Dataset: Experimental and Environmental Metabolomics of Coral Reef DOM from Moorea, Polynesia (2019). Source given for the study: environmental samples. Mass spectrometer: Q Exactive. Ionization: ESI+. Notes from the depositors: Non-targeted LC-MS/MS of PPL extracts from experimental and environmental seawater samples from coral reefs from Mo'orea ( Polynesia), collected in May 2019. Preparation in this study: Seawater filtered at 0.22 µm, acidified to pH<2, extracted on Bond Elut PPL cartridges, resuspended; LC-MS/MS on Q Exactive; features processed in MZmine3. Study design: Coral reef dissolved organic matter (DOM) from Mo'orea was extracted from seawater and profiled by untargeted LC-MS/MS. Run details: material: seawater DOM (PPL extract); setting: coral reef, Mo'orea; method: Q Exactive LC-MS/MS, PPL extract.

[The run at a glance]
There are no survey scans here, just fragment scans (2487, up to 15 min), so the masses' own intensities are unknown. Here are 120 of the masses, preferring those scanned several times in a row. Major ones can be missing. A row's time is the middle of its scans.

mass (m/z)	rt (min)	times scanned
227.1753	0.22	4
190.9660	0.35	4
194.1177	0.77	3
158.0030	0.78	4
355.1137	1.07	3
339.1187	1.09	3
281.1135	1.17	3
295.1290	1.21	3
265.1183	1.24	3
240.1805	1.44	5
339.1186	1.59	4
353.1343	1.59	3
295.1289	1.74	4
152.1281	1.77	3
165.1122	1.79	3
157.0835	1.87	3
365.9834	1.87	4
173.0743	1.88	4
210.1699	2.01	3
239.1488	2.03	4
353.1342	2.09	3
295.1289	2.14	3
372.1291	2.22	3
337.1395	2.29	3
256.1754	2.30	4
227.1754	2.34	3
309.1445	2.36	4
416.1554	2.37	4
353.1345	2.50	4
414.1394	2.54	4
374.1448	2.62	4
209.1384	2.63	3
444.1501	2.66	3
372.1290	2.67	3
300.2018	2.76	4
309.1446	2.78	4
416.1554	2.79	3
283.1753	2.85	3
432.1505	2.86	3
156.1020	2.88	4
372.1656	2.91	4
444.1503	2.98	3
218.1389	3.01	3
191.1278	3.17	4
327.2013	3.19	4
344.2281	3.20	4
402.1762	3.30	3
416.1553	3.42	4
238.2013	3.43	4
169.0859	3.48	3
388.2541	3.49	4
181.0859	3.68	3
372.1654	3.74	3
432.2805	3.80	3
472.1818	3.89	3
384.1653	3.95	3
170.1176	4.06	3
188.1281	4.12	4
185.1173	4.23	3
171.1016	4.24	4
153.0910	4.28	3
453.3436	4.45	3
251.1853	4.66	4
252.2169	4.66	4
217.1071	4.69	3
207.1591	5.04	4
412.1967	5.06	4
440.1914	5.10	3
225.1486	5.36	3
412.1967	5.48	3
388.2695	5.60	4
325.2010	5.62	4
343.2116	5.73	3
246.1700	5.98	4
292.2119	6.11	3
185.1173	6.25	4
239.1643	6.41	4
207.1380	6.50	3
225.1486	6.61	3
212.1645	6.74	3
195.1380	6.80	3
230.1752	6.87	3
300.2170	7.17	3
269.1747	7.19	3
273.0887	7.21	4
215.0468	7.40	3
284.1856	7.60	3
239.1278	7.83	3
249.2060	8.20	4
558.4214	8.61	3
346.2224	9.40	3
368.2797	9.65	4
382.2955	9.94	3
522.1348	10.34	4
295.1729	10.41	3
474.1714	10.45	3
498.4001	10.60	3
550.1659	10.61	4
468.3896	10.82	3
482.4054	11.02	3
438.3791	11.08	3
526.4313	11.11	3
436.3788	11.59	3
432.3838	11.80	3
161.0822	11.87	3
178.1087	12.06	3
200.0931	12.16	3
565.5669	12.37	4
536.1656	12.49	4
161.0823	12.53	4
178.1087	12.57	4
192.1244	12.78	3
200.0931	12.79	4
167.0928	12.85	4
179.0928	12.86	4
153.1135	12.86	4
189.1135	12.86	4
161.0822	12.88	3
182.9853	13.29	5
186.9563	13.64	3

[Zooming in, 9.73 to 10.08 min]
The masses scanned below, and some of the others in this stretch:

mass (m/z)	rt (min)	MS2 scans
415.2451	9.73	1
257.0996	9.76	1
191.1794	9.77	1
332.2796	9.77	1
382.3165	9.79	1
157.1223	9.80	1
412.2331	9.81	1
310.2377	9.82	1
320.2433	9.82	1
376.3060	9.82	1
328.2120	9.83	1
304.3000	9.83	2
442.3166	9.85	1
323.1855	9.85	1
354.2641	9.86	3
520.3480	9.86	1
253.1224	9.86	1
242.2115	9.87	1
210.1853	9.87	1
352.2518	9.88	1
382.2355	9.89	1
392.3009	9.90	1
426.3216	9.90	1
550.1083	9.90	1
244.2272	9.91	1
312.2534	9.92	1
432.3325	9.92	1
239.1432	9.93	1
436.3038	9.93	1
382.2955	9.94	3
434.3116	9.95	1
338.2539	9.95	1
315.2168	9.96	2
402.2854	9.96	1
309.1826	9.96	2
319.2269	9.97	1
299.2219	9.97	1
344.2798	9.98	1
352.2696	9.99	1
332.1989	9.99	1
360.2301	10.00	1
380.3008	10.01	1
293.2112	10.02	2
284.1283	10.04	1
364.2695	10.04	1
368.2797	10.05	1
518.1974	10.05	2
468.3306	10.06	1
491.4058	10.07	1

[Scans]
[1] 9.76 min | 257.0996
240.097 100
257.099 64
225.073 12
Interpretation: C16H17OS+; most likely C16H16OS as [M+H]+. No structure assigned. Estimated probability 0.90.
Ranked candidates for C16H16OS [M+H]+:
- 3-ethyl-8-methyl-6H-benzo[c]thiochromene 5-oxide, CCc1ccc2c(c1)S(=O)Cc1cc(C)ccc1-2: 0.04
- 2,9,9-trimethylthioxanthene 10-oxide, Cc1ccc2c(c1)C(C)(C)c1ccccc1S2=O: 0.03
- CCc1ccc2c(c1)S(=O)c1cc(CC)ccc1-2 (in silico): 0.03
- other: 0.90
Peak assignments:
- 225.073: C15H13S+ (CH4O lost)
- 240.097: C16H16S+•
- 257.099: precursor

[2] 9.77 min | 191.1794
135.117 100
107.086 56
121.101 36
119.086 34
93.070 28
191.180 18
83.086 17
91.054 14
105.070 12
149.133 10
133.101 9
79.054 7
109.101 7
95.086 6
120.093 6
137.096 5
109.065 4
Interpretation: Ion formula C14H23+; adduct and structure open. Estimated probability 1.00.
Peak assignments:
- 79.054: C6H7+
- 83.086: C6H11+
- 91.054: C7H7+
- 93.070: C7H9+ (C7H14 lost)
- 95.086: C7H11+ (C7H12 lost)
- 105.070: C8H9+ (C6H14 lost)
- 107.086: C8H11+ (C6H12 lost)
- 109.101: C8H13+ (C6H10 lost)
- 119.086: C9H11+ (C5H12 lost)
- 121.101: C9H13+ (C5H10 lost)
- 133.101: C10H13+ (C4H10 lost)
- 135.117: C10H15+ (C4H8 lost)
- 149.133: C11H17+ (C3H6 lost)
- 191.180: precursor

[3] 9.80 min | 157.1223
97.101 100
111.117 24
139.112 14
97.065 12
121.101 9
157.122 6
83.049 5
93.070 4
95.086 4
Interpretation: C9H17O2+; most likely C9H16O2 as [M+H]+. No structure assigned. Estimated probability 0.98. Class: Lactones.
Ranked candidates for C9H16O2 [M+H]+:
- 3-Methyl-4-octanolide, CCCCC1OC(=O)CC1C: 0.15
- 4,4-dimethyl-5-propan-2-yloxolan-2-one, CC(C)C1OC(=O)CC1(C)C: 0.06
- 4-butyl-4-methyloxolan-2-one, CCCCC1(C)COC(=O)C1: 0.05
- other: 0.74
Peak assignments:
- 83.049: C5H7O+ (C4H10O lost)
- 93.070: C7H9+
- 95.086: C7H11+ (C2H6O2 lost)
- 97.065: C6H9O+ (C3H8O lost)
- 97.101: C7H13+ (C2H4O2 lost)
- 111.117: C8H15+ (CH2O2 lost)
- 121.101: C9H13+ (2 H2O lost)
- 139.112: C9H15O+ (H2O lost)
- 157.122: precursor

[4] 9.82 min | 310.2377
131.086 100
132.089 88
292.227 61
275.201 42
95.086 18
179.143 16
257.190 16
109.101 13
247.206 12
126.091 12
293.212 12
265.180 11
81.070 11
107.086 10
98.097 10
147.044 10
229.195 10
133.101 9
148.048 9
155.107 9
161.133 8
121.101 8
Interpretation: Ion formula C18H32NO3+; adduct and structure open. Estimated probability 1.00.
Peak assignments:
- 81.070: C6H9+
- 95.086: C7H11+
- 98.097: C6H12N+
- 107.086: C8H11+
- 109.101: C8H13+
- 121.101: C9H13+
- 126.091: C7H12NO+
- 131.086: C10H11+
- 133.101: C10H13+
- 147.044: C9H7O2+
- 155.107: C9H15O2+
- 161.133: C12H17+
- 179.143: C12H19O+
- 229.195: C17H25+
- 247.206: C17H27O+ (CH5NO2 lost)
- 257.190: C18H25O+ (2 H2O + NH3 lost)
- 265.180: C16H25O3+ (C2H7N lost)
- 275.201: C18H27O2+ (H2O + NH3 lost)
- 292.227: C18H30NO2+ (H2O lost)
- 293.212: C18H29O3+ (NH3 lost)

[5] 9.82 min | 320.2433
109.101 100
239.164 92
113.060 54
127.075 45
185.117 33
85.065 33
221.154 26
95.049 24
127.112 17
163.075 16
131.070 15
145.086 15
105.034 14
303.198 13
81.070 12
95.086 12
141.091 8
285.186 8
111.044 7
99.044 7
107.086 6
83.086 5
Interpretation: C16H34NO5+; most likely C16H30O5 as [M+NH4]+. No structure assigned. Estimated probability 0.91.
Peak assignments:
- 81.070: C6H9+
- 83.086: C6H11+
- 85.065: C5H9O+
- 95.049: C6H7O+
- 95.086: C7H11+
- 99.044: C5H7O2+
- 105.034: C7H5O+
- 107.086: C8H11+
- 109.101: C8H13+
- 111.044: C6H7O2+
- 113.060: C6H9O2+
- 127.075: C7H11O2+
- 127.112: C8H15O+
- 131.070: C6H11O3+
- 141.091: C8H13O2+
- 145.086: C7H13O3+
- 163.075: C10H11O2+
- 221.154: C14H21O2+
- 239.164: C14H23O3+

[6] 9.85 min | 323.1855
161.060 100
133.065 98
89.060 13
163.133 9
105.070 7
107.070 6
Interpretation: C18H27O5+; most likely C18H26O5 as [M+H]+. No structure assigned. Estimated probability 0.96.
Peak assignments:
- 105.070: C8H9+
- 107.070: C4H11O3+
- 133.065: C9H9O+
- 161.060: C10H9O2+
- 163.133: C8H19O3+

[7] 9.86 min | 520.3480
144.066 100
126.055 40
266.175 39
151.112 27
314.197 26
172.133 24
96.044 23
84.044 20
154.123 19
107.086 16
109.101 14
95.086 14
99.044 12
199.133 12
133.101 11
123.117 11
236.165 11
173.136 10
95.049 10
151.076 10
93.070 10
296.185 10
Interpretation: C26H50NO9+; most likely C26H49NO9 as [M+H]+. No structure assigned. Estimated probability 0.94.
Peak assignments:
- 84.044: C4H6NO+
- 93.070: C7H9+
- 95.049: C6H7O+
- 95.086: C7H11+
- 96.044: C5H6NO+
- 99.044: C5H7O2+
- 107.086: C8H11+
- 109.101: C8H13+
- 123.117: C9H15+
- 126.055: C6H8NO2+
- 133.101: C10H13+
- 144.066: C6H10NO3+
- 151.076: C9H11O2+
- 151.112: C10H15O+
- 154.123: C9H16NO+
- 172.133: C9H18NO2+
- 199.133: C11H19O3+
- 236.165: C14H22NO2+
- 266.175: C15H24NO3+
- 314.197: C16H28NO5+

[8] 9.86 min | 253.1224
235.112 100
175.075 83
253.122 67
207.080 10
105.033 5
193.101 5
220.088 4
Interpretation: C17H17O2+; most likely C17H16O2 as [M+H]+. No structure assigned. Estimated probability 0.98.
Peak assignments:
- 105.033: C7H5O+
- 175.075: C11H11O2+ (C6H6 lost)
- 193.101: C15H13+ (C2H4O2 lost)
- 207.080: C15H11O+ (C2H6O lost)
- 235.112: C17H15O+ (H2O lost)
- 253.122: precursor

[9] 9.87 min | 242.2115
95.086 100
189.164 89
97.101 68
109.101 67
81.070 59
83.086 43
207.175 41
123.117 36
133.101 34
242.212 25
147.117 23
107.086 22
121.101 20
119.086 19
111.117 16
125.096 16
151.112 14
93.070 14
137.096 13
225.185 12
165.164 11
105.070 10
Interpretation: Ion formula C14H28NO2+; adduct and structure open. Estimated probability 1.00.
Peak assignments:
- 81.070: C6H9+
- 83.086: C6H11+
- 93.070: C7H9+
- 95.086: C7H11+
- 97.101: C7H13+
- 105.070: C8H9+
- 107.086: C8H11+
- 109.101: C8H13+
- 111.117: C8H15+
- 119.086: C9H11+
- 121.101: C9H13+
- 123.117: C9H15+
- 125.096: C8H13O+
- 133.101: C10H13+
- 147.117: C11H15+
- 165.164: C12H21+ (C2H7NO2 lost)
- 189.164: C14H21+ (2 H2O + NH3 lost)
- 207.175: C14H23O+ (H2O + NH3 lost)
- 225.185: C14H25O2+ (NH3 lost)
- 242.212: precursor

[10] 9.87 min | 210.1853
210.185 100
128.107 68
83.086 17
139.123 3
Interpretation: C13H24NO+; most likely C13H23NO as [M+H]+. No structure assigned. Estimated probability 0.91.
Peak assignments:
- 83.086: C6H11+
- 128.107: C7H14NO+ (C6H10 lost)
- 210.185: precursor

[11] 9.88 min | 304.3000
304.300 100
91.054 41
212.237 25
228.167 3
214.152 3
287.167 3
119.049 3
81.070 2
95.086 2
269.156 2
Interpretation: [M]+ of C21H38N: Benzododecinium, CCCCCCCCCCCC[N+](C)(C)Cc1ccccc1, or an isomer much like it. Estimated probability 0.93. Class: Benzene and substituted derivatives.
Peak assignments:
- 81.070: C6H9+
- 91.054: C7H7+
- 95.086: C7H11+
- 212.237: C14H30N+ (C7H8 lost)
- 304.300: precursor

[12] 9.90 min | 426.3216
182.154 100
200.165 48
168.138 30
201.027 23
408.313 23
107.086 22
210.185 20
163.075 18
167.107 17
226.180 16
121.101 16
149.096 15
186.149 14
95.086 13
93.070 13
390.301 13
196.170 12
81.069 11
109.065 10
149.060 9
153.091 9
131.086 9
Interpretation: Ion formula C24H44NO5+; adduct and structure open. Estimated probability 0.99.
Peak assignments:
- 81.069: C6H9+
- 93.070: C7H9+
- 95.086: C7H11+
- 107.086: C8H11+
- 109.065: C7H9O+
- 121.101: C9H13+
- 131.086: C10H11+
- 149.060: C9H9O2+
- 149.096: C10H13O+
- 153.091: C9H13O2+
- 163.075: C10H11O2+
- 167.107: C10H15O2+
- 168.138: C10H18NO+
- 182.154: C11H20NO+
- 186.149: C10H20NO2+
- 196.170: C12H22NO+
- 200.165: C11H22NO2+
- 210.185: C13H24NO+
- 226.180: C13H24NO2+
- 390.301: C24H40NO3+ (2 H2O lost)

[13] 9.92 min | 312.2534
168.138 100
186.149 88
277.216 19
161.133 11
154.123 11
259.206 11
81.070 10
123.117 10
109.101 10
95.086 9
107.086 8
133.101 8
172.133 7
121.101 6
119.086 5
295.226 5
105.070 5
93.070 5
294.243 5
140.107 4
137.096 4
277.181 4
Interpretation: Ion formula C18H34NO3+; adduct and structure open. Estimated probability 0.99.
Peak assignments:
- 81.070: C6H9+
- 93.070: C7H9+
- 95.086: C7H11+
- 105.070: C8H9+
- 107.086: C8H11+
- 109.101: C8H13+
- 119.086: C9H11+
- 121.101: C9H13+
- 123.117: C9H15+
- 133.101: C10H13+
- 137.096: C9H13O+
- 154.123: C9H16NO+
- 161.133: C12H17+
- 168.138: C10H18NO+
- 172.133: C9H18NO2+
- 186.149: C10H20NO2+
- 259.206: C18H27O+ (2 H2O + NH3 lost)
- 277.216: C18H29O2+ (H2O + NH3 lost)
- 294.243: C18H32NO2+ (H2O lost)
- 295.226: C18H31O3+ (NH3 lost)

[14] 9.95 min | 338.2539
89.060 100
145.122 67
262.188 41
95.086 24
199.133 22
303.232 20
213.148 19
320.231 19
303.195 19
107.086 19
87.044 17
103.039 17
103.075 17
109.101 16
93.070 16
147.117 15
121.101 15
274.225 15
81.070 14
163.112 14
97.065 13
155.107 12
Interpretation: C16H36NO6+; most likely C16H32O6 as [M+NH4]+. No structure assigned. Estimated probability 0.82.
Peak assignments:
- 81.070: C6H9+
- 87.044: C4H7O2+
- 89.060: C4H9O2+
- 93.070: C7H9+
- 95.086: C7H11+
- 97.065: C6H9O+
- 103.039: C4H7O3+
- 103.075: C5H11O2+
- 107.086: C8H11+
- 109.101: C8H13+
- 121.101: C9H13+
- 145.122: C8H17O2+
- 147.117: C11H15+
- 155.107: C9H15O2+
- 163.112: C11H15O+

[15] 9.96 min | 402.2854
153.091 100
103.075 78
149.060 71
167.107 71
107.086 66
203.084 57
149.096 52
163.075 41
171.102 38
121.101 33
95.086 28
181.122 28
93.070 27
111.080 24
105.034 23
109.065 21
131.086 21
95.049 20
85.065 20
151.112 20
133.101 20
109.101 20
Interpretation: Best ion formula, uncertain: C21H40NO6+. Estimated probability 0.52.
Peak assignments:
- 85.065: C5H9O+
- 93.070: C7H9+
- 95.049: C6H7O+
- 95.086: C7H11+
- 103.075: C5H11O2+
- 105.034: C7H5O+
- 107.086: C8H11+
- 109.065: C7H9O+
- 109.101: C8H13+
- 111.080: C7H11O+
- 121.101: C9H13+
- 131.086: C10H11+
- 133.101: C10H13+
- 149.060: C9H9O2+
- 149.096: C10H13O+
- 151.112: C10H15O+
- 153.091: C9H13O2+
- 163.075: C10H11O2+
- 167.107: C10H15O2+
- 171.102: C9H15O3+
- 181.122: C11H17O2+

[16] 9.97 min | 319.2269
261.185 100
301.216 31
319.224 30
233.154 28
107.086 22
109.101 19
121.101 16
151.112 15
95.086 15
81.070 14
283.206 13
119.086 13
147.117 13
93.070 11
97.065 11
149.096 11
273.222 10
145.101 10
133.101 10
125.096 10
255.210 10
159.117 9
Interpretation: Ion formula C20H31O3+; adduct and structure open. May be an in-source fragment. Estimated probability 1.00.
Peak assignments:
- 81.070: C6H9+
- 93.070: C7H9+
- 95.086: C7H11+
- 97.065: C6H9O+
- 107.086: C8H11+
- 109.101: C8H13+
- 119.086: C9H11+
- 121.101: C9H13+
- 125.096: C8H13O+
- 133.101: C10H13+
- 145.101: C11H13+
- 147.117: C11H15+
- 149.096: C10H13O+
- 151.112: C10H15O+
- 159.117: C12H15+
- 233.154: C15H21O2+ (C5H10O lost)
- 255.210: C19H27+ (CH2O2 + H2O lost)
- 261.185: C17H25O2+ (C3H6O lost)
- 273.222: C19H29O+ (CH2O2 lost)
- 283.206: C20H27O+ (2 H2O lost)
- 301.216: C20H29O2+ (H2O lost)
- 319.224: precursor

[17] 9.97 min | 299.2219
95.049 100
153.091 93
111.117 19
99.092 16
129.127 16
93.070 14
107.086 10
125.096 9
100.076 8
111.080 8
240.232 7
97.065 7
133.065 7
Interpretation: C17H31O4+; most likely C17H30O4 as [M+H]+. No structure assigned. Estimated probability 0.70.
Peak assignments:
- 93.070: C7H9+
- 95.049: C6H7O+
- 97.065: C6H9O+
- 107.086: C8H11+
- 111.080: C7H11O+
- 111.117: C8H15+
- 125.096: C8H13O+
- 129.127: C8H17O+
- 133.065: C9H9O+
- 153.091: C9H13O2+

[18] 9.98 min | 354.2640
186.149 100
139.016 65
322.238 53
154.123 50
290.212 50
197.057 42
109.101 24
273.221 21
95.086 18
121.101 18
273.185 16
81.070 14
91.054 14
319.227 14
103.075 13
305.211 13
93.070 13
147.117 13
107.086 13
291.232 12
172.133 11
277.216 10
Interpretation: Ion formula C20H36NO4+; adduct and structure open. Estimated probability 0.97.
Peak assignments:
- 81.070: C6H9+
- 91.054: C7H7+
- 93.070: C7H9+
- 95.086: C7H11+
- 103.075: C5H11O2+
- 107.086: C8H11+
- 109.101: C8H13+
- 121.101: C9H13+
- 147.117: C11H15+
- 154.123: C9H16NO+
- 172.133: C9H18NO2+
- 186.149: C10H20NO2+
- 273.185: C18H25O2+
- 273.221: C19H29O+
- 277.216: C18H29O2+ (C2H7NO2 lost)
- 290.212: C18H28NO2+
- 291.232: C19H31O2+ (CH5NO2 lost)
- 305.211: C19H29O3+
- 319.227: C20H31O3+ (H2O + NH3 lost)
- 322.238: C19H32NO3+ (CH4O lost)

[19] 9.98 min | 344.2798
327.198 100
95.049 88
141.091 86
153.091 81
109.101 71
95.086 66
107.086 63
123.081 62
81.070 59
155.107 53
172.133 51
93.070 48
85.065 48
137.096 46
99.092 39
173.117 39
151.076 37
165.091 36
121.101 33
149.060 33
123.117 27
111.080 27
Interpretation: Best ion formula, uncertain: C19H38NO4+. Another ion of the same compound would help confirm this. Estimated probability 0.72.
Peak assignments:
- 81.070: C6H9+
- 85.065: C5H9O+
- 93.070: C7H9+
- 95.049: C6H7O+
- 95.086: C7H11+
- 107.086: C8H11+
- 109.101: C8H13+
- 111.080: C7H11O+
- 121.101: C9H13+
- 123.081: C8H11O+
- 123.117: C9H15+
- 137.096: C9H13O+
- 141.091: C8H13O2+
- 149.060: C9H9O2+
- 151.076: C9H11O2+
- 153.091: C9H13O2+
- 155.107: C9H15O2+
- 165.091: C10H13O2+
- 172.133: C9H18NO2+
- 173.117: C9H17O3+

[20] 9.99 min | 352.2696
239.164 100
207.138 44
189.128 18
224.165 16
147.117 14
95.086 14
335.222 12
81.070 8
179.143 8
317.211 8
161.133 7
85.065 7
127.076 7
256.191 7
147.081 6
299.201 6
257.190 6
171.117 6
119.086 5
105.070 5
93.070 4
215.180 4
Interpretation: Best ion formula, uncertain: C17H38NO6+. Another ion of the same compound would help confirm this. Estimated probability 0.72.
Peak assignments:
- 81.070: C6H9+
- 85.065: C5H9O+
- 93.070: C7H9+
- 95.086: C7H11+
- 105.070: C8H9+
- 119.086: C9H11+
- 127.076: C7H11O2+
- 147.081: C10H11O+
- 147.117: C11H15+
- 161.133: C12H17+
- 171.117: C13H15+
- 179.143: C12H19O+
- 189.128: C13H17O+
- 239.164: C14H23O3+
- 256.191: C14H26NO3+

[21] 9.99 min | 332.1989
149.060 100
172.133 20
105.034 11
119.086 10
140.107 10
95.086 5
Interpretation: Best ion formula, uncertain: C18H31KNO2+. Another ion of the same compound would help confirm this. Estimated probability 0.65.
Peak assignments:
- 95.086: C7H11+
- 105.034: C7H5O+
- 119.086: C9H11+
- 140.107: C8H14NO+
- 149.060: C9H9O2+
- 172.133: C9H18NO2+

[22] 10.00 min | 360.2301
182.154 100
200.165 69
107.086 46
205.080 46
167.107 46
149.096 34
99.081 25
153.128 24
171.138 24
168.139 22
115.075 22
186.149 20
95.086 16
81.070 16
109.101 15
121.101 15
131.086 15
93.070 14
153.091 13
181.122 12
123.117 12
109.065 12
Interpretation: Candidate ion formulas, none certain: C18H35NO4P+ 0.09. Small ions: 171.138 C10H19O2+, 168.139 C10H18NO+, 167.107 C10H15O2+, 153.128 C10H17O+, 153.091 C9H13O2+, 149.096 C10H13O+, 131.086 C10H11+, 123.117 C9H15+, 121.101 C9H13+, 115.075 C6H11O2+, 109.101 C8H13+, 109.065 C7H9O+, 107.086 C8H11+, 99.081 C6H11O+, 95.086 C7H11+, 93.070 C7H9+, 81.070 C6H9+.

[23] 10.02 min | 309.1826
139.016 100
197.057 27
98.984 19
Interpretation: Best ion formula, uncertain: C14H30O5P+. Estimated probability 0.59.
Peak assignments:
- 98.984: H4O4P+
- 139.016: C3H8O4P+
- 197.057: C6H14O5P+

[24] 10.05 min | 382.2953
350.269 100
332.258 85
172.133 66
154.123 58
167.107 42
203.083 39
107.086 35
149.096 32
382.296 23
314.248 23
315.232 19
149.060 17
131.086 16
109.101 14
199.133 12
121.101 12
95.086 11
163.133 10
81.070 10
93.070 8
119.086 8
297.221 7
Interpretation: Ion formula C22H40NO4+; adduct and structure open. Estimated probability 0.97.
Peak assignments:
- 81.070: C6H9+
- 93.070: C7H9+
- 95.086: C7H11+
- 107.086: C8H11+
- 109.101: C8H13+
- 119.086: C9H11+
- 121.101: C9H13+
- 131.086: C10H11+
- 149.060: C9H9O2+
- 149.096: C10H13O+
- 154.123: C9H16NO+
- 163.133: C8H19O3+
- 167.107: C10H15O2+
- 172.133: C9H18NO2+
- 199.133: C11H19O3+
- 297.221: C21H29O+
- 314.248: C21H32NO+
- 315.232: C21H31O2+
- 332.258: C21H34NO2+
- 350.269: C21H36NO3+ (CH4O lost)
- 382.296: precursor

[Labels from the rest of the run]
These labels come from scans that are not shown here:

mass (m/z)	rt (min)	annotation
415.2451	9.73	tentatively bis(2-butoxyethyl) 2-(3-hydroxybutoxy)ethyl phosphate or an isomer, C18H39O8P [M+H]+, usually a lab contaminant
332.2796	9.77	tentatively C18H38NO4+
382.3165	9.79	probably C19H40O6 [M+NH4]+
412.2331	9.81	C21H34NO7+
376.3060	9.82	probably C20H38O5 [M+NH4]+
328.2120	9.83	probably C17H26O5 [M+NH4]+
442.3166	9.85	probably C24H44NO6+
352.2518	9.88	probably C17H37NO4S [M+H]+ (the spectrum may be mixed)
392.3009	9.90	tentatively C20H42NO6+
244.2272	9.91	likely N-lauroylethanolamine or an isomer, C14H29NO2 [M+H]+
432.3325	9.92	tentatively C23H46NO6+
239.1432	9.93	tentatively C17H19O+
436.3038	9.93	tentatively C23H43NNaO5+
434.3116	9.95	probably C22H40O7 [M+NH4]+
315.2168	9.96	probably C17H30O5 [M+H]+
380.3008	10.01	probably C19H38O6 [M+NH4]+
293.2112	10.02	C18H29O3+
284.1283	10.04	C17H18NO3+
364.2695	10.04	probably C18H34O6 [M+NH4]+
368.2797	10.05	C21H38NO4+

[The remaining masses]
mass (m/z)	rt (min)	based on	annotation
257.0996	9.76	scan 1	probably C16H16OS [M+H]+
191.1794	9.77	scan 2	C14H23+
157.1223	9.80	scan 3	probably C9H16O2 [M+H]+
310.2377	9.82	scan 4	C18H32NO3+
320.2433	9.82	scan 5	probably C16H30O5 [M+NH4]+
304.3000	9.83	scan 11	Benzododecinium or an isomer, C21H38N [M]+, usually a lab contaminant
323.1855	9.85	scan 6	probably C18H26O5 [M+H]+
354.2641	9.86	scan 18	C20H36NO4+
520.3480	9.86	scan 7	probably C26H49NO9 [M+H]+
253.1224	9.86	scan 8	probably C17H16O2 [M+H]+
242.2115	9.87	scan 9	C14H28NO2+
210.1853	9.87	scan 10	probably C13H23NO [M+H]+
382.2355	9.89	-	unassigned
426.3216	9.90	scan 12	C24H44NO5+
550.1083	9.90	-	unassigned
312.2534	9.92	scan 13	C18H34NO3+
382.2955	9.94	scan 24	C22H40NO4+
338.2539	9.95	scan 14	probably C16H32O6 [M+NH4]+
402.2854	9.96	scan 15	tentatively C21H40NO6+
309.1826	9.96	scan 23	tentatively C14H30O5P+
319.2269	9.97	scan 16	C20H31O3+
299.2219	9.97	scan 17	probably C17H30O4 [M+H]+
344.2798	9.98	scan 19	tentatively C19H38NO4+
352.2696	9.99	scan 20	tentatively C17H38NO6+
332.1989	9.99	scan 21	tentatively C18H31KNO2+
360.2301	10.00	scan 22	unassigned
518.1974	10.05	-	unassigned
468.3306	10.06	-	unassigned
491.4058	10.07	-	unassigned